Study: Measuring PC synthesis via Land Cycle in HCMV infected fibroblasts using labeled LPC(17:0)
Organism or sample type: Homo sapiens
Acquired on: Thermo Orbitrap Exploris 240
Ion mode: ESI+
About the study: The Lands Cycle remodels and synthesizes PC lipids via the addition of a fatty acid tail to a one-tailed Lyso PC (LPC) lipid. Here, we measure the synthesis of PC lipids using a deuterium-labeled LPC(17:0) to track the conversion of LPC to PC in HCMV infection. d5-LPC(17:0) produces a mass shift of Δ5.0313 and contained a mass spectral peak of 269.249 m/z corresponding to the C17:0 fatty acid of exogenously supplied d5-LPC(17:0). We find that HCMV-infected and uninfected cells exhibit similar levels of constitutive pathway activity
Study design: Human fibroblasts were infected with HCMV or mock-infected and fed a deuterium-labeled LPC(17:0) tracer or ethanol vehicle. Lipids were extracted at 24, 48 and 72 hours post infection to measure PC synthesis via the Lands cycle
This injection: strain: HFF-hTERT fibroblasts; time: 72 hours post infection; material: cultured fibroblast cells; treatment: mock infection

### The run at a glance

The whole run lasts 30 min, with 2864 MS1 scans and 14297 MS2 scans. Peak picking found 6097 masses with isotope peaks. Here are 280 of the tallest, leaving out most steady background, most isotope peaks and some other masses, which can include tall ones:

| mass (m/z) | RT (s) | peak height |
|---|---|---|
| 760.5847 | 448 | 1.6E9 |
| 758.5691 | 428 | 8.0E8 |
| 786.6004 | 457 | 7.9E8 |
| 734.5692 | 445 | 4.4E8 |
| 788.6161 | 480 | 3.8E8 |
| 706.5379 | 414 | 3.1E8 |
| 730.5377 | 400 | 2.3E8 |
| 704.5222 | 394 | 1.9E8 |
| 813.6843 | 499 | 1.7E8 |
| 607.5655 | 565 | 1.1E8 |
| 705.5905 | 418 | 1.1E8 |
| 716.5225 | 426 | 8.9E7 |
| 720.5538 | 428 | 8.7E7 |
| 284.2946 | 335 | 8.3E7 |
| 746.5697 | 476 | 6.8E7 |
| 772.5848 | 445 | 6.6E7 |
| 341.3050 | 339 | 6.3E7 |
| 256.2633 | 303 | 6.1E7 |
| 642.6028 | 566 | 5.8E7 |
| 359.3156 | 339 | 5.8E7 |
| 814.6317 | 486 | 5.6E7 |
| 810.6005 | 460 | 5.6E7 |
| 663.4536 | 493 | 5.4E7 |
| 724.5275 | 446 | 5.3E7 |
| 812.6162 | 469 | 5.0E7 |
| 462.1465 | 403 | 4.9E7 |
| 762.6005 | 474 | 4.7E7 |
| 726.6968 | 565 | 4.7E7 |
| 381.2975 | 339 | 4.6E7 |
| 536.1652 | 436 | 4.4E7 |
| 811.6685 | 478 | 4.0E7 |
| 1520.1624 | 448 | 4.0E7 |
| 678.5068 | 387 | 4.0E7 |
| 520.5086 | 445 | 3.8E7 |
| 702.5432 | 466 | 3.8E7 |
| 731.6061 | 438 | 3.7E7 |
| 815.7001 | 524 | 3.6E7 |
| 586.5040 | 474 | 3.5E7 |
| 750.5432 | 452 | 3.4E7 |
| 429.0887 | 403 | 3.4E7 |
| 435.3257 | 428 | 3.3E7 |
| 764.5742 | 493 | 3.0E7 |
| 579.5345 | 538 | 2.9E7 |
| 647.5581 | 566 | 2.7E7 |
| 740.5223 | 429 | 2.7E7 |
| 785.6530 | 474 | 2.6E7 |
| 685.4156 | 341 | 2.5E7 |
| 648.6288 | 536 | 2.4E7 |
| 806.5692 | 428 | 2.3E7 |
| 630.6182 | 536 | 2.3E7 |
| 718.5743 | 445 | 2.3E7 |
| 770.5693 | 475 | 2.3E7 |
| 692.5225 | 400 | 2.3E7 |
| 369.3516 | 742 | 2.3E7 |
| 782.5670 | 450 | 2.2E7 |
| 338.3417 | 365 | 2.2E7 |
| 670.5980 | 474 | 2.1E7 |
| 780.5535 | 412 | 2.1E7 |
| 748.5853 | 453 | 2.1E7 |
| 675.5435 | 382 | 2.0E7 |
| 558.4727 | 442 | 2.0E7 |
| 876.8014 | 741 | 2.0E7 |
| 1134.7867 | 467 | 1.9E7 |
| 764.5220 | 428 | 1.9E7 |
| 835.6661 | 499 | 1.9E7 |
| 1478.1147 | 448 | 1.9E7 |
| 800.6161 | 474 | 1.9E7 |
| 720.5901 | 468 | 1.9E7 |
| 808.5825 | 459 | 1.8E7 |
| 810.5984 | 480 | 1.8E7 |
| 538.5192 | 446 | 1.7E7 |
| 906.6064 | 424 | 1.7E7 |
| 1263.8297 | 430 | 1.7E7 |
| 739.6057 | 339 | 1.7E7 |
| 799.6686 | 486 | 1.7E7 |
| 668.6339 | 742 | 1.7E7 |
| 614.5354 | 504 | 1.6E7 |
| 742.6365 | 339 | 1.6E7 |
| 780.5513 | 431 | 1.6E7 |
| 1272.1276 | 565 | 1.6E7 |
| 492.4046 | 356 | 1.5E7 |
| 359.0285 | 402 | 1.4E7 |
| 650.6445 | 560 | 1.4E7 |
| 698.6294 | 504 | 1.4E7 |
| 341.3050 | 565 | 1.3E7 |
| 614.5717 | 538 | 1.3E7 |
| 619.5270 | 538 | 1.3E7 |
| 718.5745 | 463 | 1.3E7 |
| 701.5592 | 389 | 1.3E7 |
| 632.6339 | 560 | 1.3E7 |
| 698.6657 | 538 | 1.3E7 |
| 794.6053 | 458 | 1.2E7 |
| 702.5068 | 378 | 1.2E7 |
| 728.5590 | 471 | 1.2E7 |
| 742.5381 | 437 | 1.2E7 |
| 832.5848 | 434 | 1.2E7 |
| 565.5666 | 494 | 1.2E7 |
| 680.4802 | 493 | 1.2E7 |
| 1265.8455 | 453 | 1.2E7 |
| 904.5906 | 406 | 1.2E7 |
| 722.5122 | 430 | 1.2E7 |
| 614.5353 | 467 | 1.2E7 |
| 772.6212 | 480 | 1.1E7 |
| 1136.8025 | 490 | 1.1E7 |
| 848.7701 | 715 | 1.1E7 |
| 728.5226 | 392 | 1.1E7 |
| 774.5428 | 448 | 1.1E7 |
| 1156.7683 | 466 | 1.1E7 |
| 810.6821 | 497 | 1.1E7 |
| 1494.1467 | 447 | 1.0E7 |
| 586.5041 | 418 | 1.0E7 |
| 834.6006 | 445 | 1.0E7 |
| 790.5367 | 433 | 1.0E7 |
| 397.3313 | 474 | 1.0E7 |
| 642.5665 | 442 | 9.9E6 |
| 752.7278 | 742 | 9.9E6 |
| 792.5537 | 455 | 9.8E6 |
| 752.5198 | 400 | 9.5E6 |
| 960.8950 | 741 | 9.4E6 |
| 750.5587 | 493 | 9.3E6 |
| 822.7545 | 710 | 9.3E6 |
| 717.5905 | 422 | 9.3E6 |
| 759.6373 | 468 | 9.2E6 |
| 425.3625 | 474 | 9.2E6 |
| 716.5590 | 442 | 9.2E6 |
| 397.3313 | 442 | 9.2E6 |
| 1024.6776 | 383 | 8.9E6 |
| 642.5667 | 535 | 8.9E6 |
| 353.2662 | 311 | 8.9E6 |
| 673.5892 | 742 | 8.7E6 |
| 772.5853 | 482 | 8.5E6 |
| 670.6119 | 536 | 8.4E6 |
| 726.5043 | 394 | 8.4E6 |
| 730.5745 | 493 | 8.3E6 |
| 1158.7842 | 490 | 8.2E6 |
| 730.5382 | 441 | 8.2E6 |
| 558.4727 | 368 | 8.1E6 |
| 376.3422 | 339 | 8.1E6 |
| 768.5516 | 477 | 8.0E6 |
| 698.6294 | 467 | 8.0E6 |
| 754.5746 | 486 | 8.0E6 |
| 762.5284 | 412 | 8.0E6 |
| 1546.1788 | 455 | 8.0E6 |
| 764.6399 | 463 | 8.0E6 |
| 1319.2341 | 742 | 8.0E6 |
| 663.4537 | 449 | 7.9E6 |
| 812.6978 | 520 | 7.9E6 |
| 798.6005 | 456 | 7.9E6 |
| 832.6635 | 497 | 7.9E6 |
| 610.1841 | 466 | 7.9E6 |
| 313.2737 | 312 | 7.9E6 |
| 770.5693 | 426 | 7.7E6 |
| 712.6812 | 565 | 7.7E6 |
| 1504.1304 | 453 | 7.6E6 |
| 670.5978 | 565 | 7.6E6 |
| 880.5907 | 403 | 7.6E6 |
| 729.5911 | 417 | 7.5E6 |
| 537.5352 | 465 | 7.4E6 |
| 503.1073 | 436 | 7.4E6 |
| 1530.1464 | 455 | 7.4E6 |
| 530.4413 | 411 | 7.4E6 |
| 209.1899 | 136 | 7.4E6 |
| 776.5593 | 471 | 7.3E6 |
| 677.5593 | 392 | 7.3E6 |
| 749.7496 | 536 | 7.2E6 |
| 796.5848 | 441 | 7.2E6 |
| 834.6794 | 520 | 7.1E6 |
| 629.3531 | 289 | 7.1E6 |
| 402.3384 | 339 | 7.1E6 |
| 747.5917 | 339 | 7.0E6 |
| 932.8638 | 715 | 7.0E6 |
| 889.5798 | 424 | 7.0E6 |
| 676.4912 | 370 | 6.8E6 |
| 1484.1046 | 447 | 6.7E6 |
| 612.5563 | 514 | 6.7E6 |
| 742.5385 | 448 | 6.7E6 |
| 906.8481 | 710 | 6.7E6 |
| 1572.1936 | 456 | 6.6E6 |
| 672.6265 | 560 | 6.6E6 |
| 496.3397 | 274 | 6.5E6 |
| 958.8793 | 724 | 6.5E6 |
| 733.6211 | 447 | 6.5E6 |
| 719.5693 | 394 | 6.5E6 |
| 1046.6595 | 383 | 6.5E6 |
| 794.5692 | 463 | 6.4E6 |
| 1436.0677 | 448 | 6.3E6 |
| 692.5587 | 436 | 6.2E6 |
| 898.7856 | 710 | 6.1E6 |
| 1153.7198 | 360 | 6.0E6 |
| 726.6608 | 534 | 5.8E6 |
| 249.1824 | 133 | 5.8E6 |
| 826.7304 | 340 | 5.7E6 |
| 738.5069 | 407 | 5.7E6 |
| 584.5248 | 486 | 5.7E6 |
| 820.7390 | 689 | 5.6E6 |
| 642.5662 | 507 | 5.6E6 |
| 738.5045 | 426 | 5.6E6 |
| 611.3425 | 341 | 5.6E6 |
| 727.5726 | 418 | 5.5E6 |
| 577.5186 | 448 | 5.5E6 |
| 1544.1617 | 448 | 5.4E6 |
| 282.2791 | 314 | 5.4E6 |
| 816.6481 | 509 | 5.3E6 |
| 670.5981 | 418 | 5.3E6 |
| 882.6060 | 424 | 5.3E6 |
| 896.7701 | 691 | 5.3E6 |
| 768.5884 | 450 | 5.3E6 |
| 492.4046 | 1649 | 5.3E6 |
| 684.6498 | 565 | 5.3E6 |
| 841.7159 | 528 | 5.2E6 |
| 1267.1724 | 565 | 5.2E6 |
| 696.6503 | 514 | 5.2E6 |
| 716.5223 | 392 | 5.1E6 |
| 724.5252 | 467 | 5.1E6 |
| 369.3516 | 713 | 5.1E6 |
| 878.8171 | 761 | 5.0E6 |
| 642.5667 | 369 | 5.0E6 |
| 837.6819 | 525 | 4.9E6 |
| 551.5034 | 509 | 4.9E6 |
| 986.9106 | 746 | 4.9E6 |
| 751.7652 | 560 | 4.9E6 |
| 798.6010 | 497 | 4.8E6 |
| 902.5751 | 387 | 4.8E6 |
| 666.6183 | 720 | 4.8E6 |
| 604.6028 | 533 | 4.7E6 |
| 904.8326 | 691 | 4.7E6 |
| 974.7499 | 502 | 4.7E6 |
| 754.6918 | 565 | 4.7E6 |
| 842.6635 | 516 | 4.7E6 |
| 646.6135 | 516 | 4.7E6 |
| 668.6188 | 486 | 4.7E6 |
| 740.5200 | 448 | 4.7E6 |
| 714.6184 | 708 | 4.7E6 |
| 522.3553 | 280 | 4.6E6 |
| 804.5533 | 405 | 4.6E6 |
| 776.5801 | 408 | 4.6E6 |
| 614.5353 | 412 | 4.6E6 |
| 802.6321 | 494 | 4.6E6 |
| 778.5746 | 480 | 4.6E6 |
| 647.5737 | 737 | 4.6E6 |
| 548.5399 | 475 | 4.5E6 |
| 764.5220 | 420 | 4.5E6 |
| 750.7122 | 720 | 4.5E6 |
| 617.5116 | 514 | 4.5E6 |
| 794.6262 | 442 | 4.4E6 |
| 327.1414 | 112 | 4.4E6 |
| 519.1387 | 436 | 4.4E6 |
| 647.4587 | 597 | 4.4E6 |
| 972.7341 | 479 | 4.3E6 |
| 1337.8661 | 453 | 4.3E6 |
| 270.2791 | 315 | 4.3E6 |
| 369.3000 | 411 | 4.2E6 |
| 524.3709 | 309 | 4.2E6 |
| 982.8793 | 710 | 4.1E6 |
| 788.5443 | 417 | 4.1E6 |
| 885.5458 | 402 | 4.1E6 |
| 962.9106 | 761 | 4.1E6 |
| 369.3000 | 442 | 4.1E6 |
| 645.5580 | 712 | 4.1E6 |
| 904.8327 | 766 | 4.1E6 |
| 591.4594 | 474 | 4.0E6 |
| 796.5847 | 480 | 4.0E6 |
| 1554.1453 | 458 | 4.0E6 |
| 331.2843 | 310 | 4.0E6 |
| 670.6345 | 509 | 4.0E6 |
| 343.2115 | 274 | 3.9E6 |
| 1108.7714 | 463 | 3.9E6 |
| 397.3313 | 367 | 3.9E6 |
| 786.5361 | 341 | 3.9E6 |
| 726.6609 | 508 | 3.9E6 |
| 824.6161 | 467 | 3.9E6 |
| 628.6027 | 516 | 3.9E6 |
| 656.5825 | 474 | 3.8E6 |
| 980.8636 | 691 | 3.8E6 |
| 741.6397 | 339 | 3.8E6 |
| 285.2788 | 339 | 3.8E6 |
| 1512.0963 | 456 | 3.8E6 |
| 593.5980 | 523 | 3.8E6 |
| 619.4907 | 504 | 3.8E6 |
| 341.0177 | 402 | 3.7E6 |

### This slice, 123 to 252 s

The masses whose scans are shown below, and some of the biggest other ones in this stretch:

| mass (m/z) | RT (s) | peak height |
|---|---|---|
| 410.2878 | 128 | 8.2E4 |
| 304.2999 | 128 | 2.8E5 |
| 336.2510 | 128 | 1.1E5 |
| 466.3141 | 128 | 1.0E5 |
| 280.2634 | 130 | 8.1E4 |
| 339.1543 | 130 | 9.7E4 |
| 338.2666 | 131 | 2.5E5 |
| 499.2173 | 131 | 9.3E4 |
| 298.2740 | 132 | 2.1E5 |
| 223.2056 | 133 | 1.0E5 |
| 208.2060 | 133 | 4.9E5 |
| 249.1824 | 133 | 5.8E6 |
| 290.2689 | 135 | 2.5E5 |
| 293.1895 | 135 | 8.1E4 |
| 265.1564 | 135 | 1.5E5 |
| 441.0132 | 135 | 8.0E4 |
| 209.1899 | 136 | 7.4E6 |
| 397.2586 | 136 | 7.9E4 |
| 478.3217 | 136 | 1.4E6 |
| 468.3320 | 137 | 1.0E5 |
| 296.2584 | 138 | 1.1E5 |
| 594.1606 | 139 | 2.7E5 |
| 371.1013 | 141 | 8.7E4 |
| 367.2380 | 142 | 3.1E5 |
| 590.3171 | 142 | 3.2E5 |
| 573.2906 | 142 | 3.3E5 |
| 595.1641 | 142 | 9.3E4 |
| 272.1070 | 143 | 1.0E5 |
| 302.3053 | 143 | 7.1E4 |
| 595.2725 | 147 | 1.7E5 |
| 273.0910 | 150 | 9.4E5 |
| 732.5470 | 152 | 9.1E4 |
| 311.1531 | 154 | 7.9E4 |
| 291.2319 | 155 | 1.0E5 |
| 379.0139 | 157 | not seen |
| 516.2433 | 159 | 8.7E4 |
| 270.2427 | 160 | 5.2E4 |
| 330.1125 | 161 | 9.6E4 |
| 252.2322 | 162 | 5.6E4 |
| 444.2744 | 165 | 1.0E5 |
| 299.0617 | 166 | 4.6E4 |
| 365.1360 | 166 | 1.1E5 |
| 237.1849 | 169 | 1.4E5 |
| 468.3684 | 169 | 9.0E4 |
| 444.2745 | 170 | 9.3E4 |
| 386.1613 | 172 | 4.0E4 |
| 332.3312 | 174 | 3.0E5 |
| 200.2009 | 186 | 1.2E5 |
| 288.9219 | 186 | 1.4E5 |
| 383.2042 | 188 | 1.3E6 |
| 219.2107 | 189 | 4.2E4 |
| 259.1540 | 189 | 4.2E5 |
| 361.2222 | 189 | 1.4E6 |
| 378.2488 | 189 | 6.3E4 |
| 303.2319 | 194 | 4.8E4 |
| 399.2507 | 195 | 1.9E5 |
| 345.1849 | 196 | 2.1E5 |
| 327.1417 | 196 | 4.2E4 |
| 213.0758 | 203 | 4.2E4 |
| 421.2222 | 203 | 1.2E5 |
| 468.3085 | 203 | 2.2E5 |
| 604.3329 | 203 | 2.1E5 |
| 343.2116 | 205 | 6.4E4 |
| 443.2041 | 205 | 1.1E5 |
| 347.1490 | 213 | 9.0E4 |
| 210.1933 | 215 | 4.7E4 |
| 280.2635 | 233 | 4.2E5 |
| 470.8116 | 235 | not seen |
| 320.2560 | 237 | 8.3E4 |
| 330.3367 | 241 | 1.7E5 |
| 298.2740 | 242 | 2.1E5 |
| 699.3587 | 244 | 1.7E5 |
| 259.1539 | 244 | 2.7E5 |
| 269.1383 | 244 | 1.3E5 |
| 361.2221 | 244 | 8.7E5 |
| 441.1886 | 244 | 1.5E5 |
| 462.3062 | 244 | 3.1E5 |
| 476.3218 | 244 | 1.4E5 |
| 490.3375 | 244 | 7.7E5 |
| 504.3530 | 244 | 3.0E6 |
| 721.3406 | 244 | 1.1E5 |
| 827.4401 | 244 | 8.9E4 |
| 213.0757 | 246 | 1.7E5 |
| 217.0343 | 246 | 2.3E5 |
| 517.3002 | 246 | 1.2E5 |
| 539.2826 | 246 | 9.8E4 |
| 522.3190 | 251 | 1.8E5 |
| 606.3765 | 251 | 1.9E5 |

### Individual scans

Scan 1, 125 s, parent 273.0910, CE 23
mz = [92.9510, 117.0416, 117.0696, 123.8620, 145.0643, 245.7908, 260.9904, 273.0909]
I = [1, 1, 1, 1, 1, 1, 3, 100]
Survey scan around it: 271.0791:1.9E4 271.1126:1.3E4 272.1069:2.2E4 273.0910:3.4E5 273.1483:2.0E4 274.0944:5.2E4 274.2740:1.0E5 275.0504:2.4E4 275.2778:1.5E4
Ion formula probably C19H13O2+. This scan alone may not settle the call.

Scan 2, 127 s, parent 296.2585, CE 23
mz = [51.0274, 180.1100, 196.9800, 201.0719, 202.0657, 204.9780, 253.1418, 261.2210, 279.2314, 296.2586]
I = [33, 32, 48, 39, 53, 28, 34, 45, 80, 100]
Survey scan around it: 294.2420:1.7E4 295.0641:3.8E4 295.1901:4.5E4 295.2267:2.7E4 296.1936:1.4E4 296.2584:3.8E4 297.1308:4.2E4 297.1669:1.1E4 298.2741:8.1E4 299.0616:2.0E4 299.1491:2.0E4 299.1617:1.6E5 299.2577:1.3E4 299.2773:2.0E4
Ion formula probably C18H34NO2+.

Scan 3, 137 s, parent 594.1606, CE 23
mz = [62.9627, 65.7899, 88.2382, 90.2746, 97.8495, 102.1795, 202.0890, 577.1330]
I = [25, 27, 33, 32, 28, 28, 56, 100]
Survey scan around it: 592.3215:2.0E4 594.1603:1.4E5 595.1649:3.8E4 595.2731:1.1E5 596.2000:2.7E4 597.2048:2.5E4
Ion formula probably C30H28NO12+. This scan alone may not settle the call. Much of the strong signal is not assigned to this ion.

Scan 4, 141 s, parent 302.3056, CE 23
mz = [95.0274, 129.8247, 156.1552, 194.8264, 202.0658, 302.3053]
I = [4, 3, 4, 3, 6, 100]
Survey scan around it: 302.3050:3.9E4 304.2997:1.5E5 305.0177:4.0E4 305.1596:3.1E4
Ion formula probably C18H40NO2+.

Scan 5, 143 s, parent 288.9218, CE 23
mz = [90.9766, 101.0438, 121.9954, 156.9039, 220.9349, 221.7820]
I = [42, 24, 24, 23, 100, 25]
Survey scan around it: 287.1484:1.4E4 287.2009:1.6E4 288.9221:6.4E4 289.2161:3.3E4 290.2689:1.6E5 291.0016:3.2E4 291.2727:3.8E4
Likely inorganic or metal-containing ion.

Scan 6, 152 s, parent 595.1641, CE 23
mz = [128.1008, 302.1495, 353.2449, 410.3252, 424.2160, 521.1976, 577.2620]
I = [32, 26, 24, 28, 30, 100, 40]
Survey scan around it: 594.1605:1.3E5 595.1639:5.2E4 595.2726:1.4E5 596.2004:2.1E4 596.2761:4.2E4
Ion formula probably C30H28NO12+. The selected precursor is its M+1 isotope peak. The spectrum may be mixed.

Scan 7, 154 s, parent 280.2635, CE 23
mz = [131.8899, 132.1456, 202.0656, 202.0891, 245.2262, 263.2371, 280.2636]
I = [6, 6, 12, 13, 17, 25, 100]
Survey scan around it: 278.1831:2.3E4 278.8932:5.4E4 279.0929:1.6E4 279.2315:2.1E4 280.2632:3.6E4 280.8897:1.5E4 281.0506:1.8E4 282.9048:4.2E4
The ion is C18H34NO+.
Peaks: 245.2262 C18H29+ | 263.2371 C18H31O+ | 280.2636 C18H34NO+ (precursor)

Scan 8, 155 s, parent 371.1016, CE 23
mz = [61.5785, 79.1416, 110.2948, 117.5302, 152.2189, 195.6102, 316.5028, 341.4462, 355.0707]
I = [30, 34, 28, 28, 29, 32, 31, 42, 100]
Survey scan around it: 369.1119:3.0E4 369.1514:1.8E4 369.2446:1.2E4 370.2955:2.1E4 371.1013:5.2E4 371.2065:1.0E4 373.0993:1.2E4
Likely siloxane background ion. This scan alone may not settle the call.

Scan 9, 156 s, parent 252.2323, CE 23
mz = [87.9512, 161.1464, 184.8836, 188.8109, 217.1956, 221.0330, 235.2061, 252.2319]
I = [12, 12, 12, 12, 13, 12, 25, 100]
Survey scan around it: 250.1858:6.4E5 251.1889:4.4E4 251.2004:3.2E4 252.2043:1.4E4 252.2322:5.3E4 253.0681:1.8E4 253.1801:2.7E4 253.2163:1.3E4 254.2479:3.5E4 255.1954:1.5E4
Ion formula probably C16H30NO+.

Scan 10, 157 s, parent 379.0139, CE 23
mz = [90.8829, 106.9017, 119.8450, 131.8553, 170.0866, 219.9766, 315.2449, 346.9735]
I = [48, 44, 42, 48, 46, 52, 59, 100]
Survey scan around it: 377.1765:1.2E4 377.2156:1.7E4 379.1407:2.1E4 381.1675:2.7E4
Likely inorganic or metal-containing ion.

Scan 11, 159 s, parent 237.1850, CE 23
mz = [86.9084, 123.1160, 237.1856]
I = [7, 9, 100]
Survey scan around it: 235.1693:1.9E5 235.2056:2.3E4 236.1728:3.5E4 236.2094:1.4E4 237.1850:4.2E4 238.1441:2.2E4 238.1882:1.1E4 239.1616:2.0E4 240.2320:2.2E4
Ion C15H25O2+, likely [M+H]+ of C15H24O2; structure open. This scan alone may not settle the call.
Peaks: 123.1160 C9H15+ | 237.1856 C15H25O2+ (precursor)

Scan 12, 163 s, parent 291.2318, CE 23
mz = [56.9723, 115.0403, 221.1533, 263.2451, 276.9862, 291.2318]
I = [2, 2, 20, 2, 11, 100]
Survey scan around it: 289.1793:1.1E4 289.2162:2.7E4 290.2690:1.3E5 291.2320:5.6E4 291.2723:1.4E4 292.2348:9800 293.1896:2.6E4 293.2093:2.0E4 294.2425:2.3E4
Ion formula probably C19H31O2+.
Peaks: 221.1533 C14H21O2+ | 291.2318 C19H31O2+ (precursor)

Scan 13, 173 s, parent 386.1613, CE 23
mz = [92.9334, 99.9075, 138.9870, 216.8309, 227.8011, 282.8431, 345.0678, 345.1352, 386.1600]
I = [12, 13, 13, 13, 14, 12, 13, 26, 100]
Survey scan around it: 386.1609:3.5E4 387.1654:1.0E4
Ion formula probably C22H20N5O2+. This scan alone may not settle the call.

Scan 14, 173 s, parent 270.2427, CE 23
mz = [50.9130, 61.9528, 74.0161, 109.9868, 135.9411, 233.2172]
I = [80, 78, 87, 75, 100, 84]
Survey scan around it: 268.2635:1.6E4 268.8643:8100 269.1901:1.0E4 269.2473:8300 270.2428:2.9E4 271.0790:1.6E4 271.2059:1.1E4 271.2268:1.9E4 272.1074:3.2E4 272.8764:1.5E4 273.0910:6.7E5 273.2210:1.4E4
Ion formula probably C16H32NO2+. Much of the strong signal is not assigned to this ion.

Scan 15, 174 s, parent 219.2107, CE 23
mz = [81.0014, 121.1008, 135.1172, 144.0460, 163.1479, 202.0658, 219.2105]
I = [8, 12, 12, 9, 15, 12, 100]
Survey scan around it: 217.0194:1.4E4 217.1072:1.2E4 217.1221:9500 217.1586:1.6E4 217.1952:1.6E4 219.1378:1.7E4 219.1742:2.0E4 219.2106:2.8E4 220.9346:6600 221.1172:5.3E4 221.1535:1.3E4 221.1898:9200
The ion is C16H27+.
Peaks: 121.1008 C9H13+ | 135.1172 C10H15+ | 163.1479 C12H19+ | 219.2105 C16H27+ (precursor)

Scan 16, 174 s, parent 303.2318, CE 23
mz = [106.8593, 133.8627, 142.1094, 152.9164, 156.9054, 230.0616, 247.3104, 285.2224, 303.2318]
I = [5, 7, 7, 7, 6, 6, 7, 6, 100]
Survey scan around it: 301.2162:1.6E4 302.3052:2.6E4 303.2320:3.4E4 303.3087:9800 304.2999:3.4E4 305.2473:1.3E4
Ion C20H31O2+, likely [M+H]+ of C20H30O2; structure open.

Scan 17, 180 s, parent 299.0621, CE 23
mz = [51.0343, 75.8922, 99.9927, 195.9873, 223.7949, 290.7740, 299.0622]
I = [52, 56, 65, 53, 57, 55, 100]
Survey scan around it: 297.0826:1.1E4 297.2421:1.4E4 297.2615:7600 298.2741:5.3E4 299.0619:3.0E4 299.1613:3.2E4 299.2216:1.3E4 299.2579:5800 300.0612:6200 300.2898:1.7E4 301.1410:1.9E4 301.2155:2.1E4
Likely inorganic or metal-containing ion. The spectrum may be mixed.

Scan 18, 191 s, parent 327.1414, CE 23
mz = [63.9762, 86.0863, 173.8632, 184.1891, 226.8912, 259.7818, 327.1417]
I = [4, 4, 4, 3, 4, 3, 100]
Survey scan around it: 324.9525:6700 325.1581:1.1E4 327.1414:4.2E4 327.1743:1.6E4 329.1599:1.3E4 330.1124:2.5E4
Ion formula probably C14H24NaO7+. Another ion of the same compound would help confirm this.

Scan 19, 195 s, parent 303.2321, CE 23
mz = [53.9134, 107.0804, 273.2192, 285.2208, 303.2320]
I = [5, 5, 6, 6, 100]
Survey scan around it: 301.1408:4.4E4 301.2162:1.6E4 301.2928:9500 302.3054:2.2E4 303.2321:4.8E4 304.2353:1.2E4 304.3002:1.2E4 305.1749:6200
Ion formula probably C20H31O2+.

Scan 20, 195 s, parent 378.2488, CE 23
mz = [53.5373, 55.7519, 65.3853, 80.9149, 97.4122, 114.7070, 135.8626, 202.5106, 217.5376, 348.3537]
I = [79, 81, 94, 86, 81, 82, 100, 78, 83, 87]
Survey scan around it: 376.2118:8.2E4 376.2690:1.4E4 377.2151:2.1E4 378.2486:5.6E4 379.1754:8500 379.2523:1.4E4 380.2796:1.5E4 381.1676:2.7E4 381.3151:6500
Ion formula probably C18H36NO7+. Another ion of the same compound would help confirm this. Much of the strong signal is not assigned to this ion.

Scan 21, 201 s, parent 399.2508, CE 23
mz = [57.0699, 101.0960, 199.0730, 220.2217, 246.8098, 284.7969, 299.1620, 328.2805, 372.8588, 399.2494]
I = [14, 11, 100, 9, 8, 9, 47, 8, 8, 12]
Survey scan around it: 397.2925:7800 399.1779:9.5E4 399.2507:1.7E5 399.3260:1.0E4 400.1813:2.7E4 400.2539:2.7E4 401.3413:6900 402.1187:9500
[M+H]+ of C18H39O7P, probably Tri(butoxyethyl)phosphate, CCCCOCCOP(=O)(OCCOCCCC)OCCOCCCC. Likely class: Organic phosphoric acids and derivatives.
Peaks: 57.0699 C4H9+ from *CCCC | 101.0960 C6H13O+ from *CCOCCCC | 199.0730 C6H16O5P+ | 299.1620 C12H28O6P+ from *OP(=O)(OCCOCCCC)OCCOCCCC | 399.2494 C18H40O7P+ (precursor)
Structure candidates for C18H39O7P [M+H]+, most likely first: Tri(butoxyethyl)phosphate, CCCCOCCOP(=O)(OCCOCCCC)OCCOCCCC 90% | none of these 10%

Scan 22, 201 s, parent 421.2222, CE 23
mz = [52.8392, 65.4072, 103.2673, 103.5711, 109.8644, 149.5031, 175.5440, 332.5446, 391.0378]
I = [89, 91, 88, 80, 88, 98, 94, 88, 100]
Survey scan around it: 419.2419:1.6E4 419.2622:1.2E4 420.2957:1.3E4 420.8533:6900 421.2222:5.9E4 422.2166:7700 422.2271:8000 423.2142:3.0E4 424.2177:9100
Ion formula probably C23H33O7+. Another ion of the same compound would help confirm this. Much of the strong signal is not assigned to this ion.

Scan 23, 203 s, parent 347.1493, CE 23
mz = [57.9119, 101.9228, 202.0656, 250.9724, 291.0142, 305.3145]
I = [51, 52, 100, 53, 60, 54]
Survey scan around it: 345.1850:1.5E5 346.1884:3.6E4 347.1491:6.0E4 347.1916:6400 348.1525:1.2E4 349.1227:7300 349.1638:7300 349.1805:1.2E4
Ion formula probably C19H23O6+. This scan alone may not settle the call. Much of the strong signal is not assigned to this ion.

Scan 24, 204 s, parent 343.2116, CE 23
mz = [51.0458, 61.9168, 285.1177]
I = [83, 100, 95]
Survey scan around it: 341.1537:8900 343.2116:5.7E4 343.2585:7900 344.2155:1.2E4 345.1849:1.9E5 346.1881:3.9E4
Ion formula probably C18H31O6+. Another ion of the same compound would help confirm this.

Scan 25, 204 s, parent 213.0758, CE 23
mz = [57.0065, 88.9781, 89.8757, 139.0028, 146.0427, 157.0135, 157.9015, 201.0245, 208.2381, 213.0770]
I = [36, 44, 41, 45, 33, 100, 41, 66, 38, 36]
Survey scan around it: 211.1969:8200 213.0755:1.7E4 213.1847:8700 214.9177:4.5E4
Ion formula probably C10H13O5+. This spectrum alone may not be enough to confirm it. Much of the strong signal is not assigned to this ion.

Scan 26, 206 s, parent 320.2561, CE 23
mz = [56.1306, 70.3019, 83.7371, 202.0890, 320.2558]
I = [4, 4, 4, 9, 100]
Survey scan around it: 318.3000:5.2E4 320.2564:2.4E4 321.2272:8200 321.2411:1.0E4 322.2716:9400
The ion is C18H35NNaO2+. Another ion of the same compound would help confirm this.

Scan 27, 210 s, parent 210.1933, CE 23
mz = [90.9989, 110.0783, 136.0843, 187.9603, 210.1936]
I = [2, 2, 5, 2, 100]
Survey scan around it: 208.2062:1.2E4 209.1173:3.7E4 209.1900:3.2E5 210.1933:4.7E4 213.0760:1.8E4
Ion formula probably C14H25O+. The selected precursor is its M+1 isotope peak.

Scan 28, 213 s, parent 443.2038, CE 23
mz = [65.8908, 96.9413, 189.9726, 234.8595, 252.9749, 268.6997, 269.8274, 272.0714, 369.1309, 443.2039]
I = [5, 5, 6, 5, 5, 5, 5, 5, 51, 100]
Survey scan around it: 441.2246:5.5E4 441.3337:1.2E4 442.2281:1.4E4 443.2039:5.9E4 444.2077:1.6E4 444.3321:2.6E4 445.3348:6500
Ion formula probably C23H32NaO7+. This scan alone may not settle the call.
Peaks: 369.1309 C19H22NaO6+ | 443.2039 C23H32NaO7+ (precursor)
Structure candidates for C23H32O7 [M+Na]+, most likely first: CC(C)COC(=O)C1C(=O)CC(C)(O)C(C(=O)OCC(C)C)C1c1ccc(O)cc1 13% | CC(C)COC(=O)C1C(=O)CC(C)(O)C(C(=O)OCC(C)C)C1c1cccc(O)c1 4% | none of these 83%

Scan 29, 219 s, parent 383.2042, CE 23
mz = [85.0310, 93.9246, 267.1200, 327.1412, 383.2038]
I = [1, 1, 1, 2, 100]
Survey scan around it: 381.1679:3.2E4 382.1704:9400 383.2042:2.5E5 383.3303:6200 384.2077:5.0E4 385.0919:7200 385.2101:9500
Best structure, with high confidence: Tributyl citrate, CCCCOC(=O)CC(O)(CC(=O)OCCCC)C(=O)OCCCC (C18H32O7, [M+Na]+).
Peaks: 267.1200 C12H20NaO5+ | 327.1412 C14H24NaO7+ | 383.2038 C18H32NaO7+ (precursor)
Structure candidates for C18H32O7 [M+Na]+, most likely first: Tributyl citrate, CCCCOC(=O)CC(O)(CC(=O)OCCCC)C(=O)OCCCC 93% | none of these 7%

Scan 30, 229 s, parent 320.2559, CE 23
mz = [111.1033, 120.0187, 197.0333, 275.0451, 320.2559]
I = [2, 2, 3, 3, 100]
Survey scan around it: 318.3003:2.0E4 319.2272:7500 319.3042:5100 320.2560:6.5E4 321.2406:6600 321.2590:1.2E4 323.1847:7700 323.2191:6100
The ion is C18H35NNaO2+. Another ion of the same compound would help confirm this.

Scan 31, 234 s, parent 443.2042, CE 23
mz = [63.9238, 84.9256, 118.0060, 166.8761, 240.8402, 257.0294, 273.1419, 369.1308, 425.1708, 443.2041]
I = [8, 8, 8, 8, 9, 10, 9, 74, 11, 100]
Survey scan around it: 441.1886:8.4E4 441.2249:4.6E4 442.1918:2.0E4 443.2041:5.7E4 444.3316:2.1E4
Ion formula probably C23H32NaO7+. This scan alone may not settle the call.

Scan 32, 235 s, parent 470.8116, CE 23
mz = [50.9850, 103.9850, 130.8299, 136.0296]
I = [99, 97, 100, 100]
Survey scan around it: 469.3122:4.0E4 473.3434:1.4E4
Likely inorganic or metal-containing ion.

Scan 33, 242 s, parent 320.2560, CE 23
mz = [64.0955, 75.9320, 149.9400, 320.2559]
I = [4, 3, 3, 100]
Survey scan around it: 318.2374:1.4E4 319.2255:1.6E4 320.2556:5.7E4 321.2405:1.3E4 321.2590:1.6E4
The ion is C18H35NNaO2+. Another ion of the same compound would help confirm this.

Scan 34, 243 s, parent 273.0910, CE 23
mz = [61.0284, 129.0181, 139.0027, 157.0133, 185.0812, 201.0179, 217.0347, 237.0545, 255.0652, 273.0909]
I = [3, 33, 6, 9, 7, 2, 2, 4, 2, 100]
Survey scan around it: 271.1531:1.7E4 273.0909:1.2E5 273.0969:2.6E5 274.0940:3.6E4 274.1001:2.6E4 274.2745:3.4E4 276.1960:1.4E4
Ion formula probably C19H13O2+. This scan alone may not settle the call. The spectrum may be mixed.

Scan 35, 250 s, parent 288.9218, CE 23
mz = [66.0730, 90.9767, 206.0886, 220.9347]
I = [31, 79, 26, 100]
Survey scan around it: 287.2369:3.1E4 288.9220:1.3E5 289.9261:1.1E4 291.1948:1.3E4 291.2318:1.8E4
Likely inorganic or metal-containing ion.

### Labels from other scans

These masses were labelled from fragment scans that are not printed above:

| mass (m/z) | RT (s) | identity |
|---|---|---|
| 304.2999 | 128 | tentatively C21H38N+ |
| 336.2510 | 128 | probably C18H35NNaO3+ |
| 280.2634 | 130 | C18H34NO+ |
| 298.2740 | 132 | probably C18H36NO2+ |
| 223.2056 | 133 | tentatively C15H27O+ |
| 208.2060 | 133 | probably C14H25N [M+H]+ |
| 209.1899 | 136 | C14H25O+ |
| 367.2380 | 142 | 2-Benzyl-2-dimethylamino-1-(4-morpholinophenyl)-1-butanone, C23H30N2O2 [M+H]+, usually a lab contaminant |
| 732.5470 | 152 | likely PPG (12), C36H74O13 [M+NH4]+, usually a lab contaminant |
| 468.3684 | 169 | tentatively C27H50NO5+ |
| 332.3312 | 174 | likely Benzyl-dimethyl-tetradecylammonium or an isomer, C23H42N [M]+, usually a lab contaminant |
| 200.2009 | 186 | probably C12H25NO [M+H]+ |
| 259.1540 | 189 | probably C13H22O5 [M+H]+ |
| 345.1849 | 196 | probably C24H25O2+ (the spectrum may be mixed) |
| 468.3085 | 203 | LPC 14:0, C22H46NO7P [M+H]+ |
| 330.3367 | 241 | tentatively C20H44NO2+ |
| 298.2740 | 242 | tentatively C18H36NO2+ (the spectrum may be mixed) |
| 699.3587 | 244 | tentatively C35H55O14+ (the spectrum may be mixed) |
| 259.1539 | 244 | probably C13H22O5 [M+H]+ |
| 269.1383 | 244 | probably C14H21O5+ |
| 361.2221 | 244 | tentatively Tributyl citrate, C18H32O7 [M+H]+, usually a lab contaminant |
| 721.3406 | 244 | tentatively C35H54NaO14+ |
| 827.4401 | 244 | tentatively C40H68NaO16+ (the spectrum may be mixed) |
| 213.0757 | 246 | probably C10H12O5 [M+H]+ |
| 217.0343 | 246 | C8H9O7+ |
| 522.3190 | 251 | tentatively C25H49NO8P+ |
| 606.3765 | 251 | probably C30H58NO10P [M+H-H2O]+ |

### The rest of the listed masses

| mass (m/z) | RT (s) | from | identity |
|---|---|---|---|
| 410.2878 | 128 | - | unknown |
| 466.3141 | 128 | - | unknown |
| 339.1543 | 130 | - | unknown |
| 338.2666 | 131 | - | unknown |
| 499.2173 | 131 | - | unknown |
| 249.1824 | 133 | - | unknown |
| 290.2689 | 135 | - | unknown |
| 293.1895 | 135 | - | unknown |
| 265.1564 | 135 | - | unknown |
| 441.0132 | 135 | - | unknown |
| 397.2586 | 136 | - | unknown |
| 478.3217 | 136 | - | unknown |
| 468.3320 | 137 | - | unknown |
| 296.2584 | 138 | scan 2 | tentatively C18H34NO2+ |
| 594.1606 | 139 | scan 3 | tentatively C30H28NO12+ (the spectrum may be mixed) |
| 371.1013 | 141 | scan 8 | probably a siloxane background ion |
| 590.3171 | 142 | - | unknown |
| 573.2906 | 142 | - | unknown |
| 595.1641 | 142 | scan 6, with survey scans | probably an isotope peak of 594.1606 |
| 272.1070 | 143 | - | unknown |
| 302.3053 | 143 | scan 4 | tentatively C18H40NO2+ |
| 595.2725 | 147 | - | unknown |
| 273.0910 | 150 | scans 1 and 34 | tentatively C19H13O2+ |
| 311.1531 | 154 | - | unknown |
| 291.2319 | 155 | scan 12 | tentatively C19H31O2+ |
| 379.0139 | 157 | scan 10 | probably an inorganic or metal-containing ion (not in the survey scan, so doubtful) |
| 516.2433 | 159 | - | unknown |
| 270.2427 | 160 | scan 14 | tentatively C16H32NO2+ (the spectrum may be mixed) |
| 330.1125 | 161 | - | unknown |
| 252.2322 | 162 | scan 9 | tentatively C16H30NO+ |
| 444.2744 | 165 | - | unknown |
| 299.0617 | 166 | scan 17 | probably an inorganic or metal-containing ion |
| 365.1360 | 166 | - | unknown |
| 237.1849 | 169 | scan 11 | probably C15H24O2 [M+H]+ |
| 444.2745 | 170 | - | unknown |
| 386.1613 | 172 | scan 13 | tentatively C22H20N5O2+ |
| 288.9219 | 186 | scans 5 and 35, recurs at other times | probably an inorganic or metal-containing ion (perhaps background, or a peak's tail) |
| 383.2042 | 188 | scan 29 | Tributyl citrate, C18H32O7 [M+Na]+, usually a lab contaminant |
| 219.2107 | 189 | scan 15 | C16H27+ |
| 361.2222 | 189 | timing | probably [M+H]+ of the molecule that gives 383.2042 (Tributyl citrate), usually a lab contaminant |
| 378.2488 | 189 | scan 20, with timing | probably [M+NH4]+ of the molecule that gives 383.2042 (Tributyl citrate), usually a lab contaminant |
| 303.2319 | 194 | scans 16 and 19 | probably C20H30O2 [M+H]+ |
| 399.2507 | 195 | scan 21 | likely Tri(butoxyethyl)phosphate, C18H39O7P [M+H]+, usually a lab contaminant |
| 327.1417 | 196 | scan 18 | tentatively C14H24NaO7+ |
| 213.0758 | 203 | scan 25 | tentatively C10H13O5+ (the spectrum may be mixed) |
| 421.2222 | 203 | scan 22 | tentatively C23H33O7+ (the spectrum may be mixed) |
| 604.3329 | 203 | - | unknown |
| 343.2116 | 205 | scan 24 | tentatively C18H31O6+ |
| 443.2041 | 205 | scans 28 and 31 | tentatively C23H32NaO7+ |
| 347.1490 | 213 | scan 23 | tentatively C19H23O6+ (the spectrum may be mixed) |
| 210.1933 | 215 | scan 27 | perhaps an isotope peak of C14H25O+ |
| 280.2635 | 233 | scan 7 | C18H34NO+ |
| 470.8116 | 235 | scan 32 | probably an inorganic or metal-containing ion (not in the survey scan, so doubtful) |
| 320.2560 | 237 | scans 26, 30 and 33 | probably C18H35NNaO2+ |
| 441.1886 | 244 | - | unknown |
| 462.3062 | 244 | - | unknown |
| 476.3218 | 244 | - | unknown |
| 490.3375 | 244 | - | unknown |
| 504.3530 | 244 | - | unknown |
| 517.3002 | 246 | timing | probably [2M+H]+ of the molecule that gives 259.1539 (C13H22O5) |
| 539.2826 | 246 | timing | probably [2M+Na]+ of the molecule that gives 259.1539 (C13H22O5) |

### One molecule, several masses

- At 188 s, 3 masses probably come from one molecule, Tributyl citrate (C18H32O7), usually a lab contaminant: 383.2042 [M+Na]+, 361.2222 [M+H]+ and 378.2488 [M+NH4]+.
- At 244 s, 3 masses probably come from one molecule, C13H22O5: 259.1539 [M+H]+, 517.3002 [2M+H]+ and 539.2826 [2M+Na]+.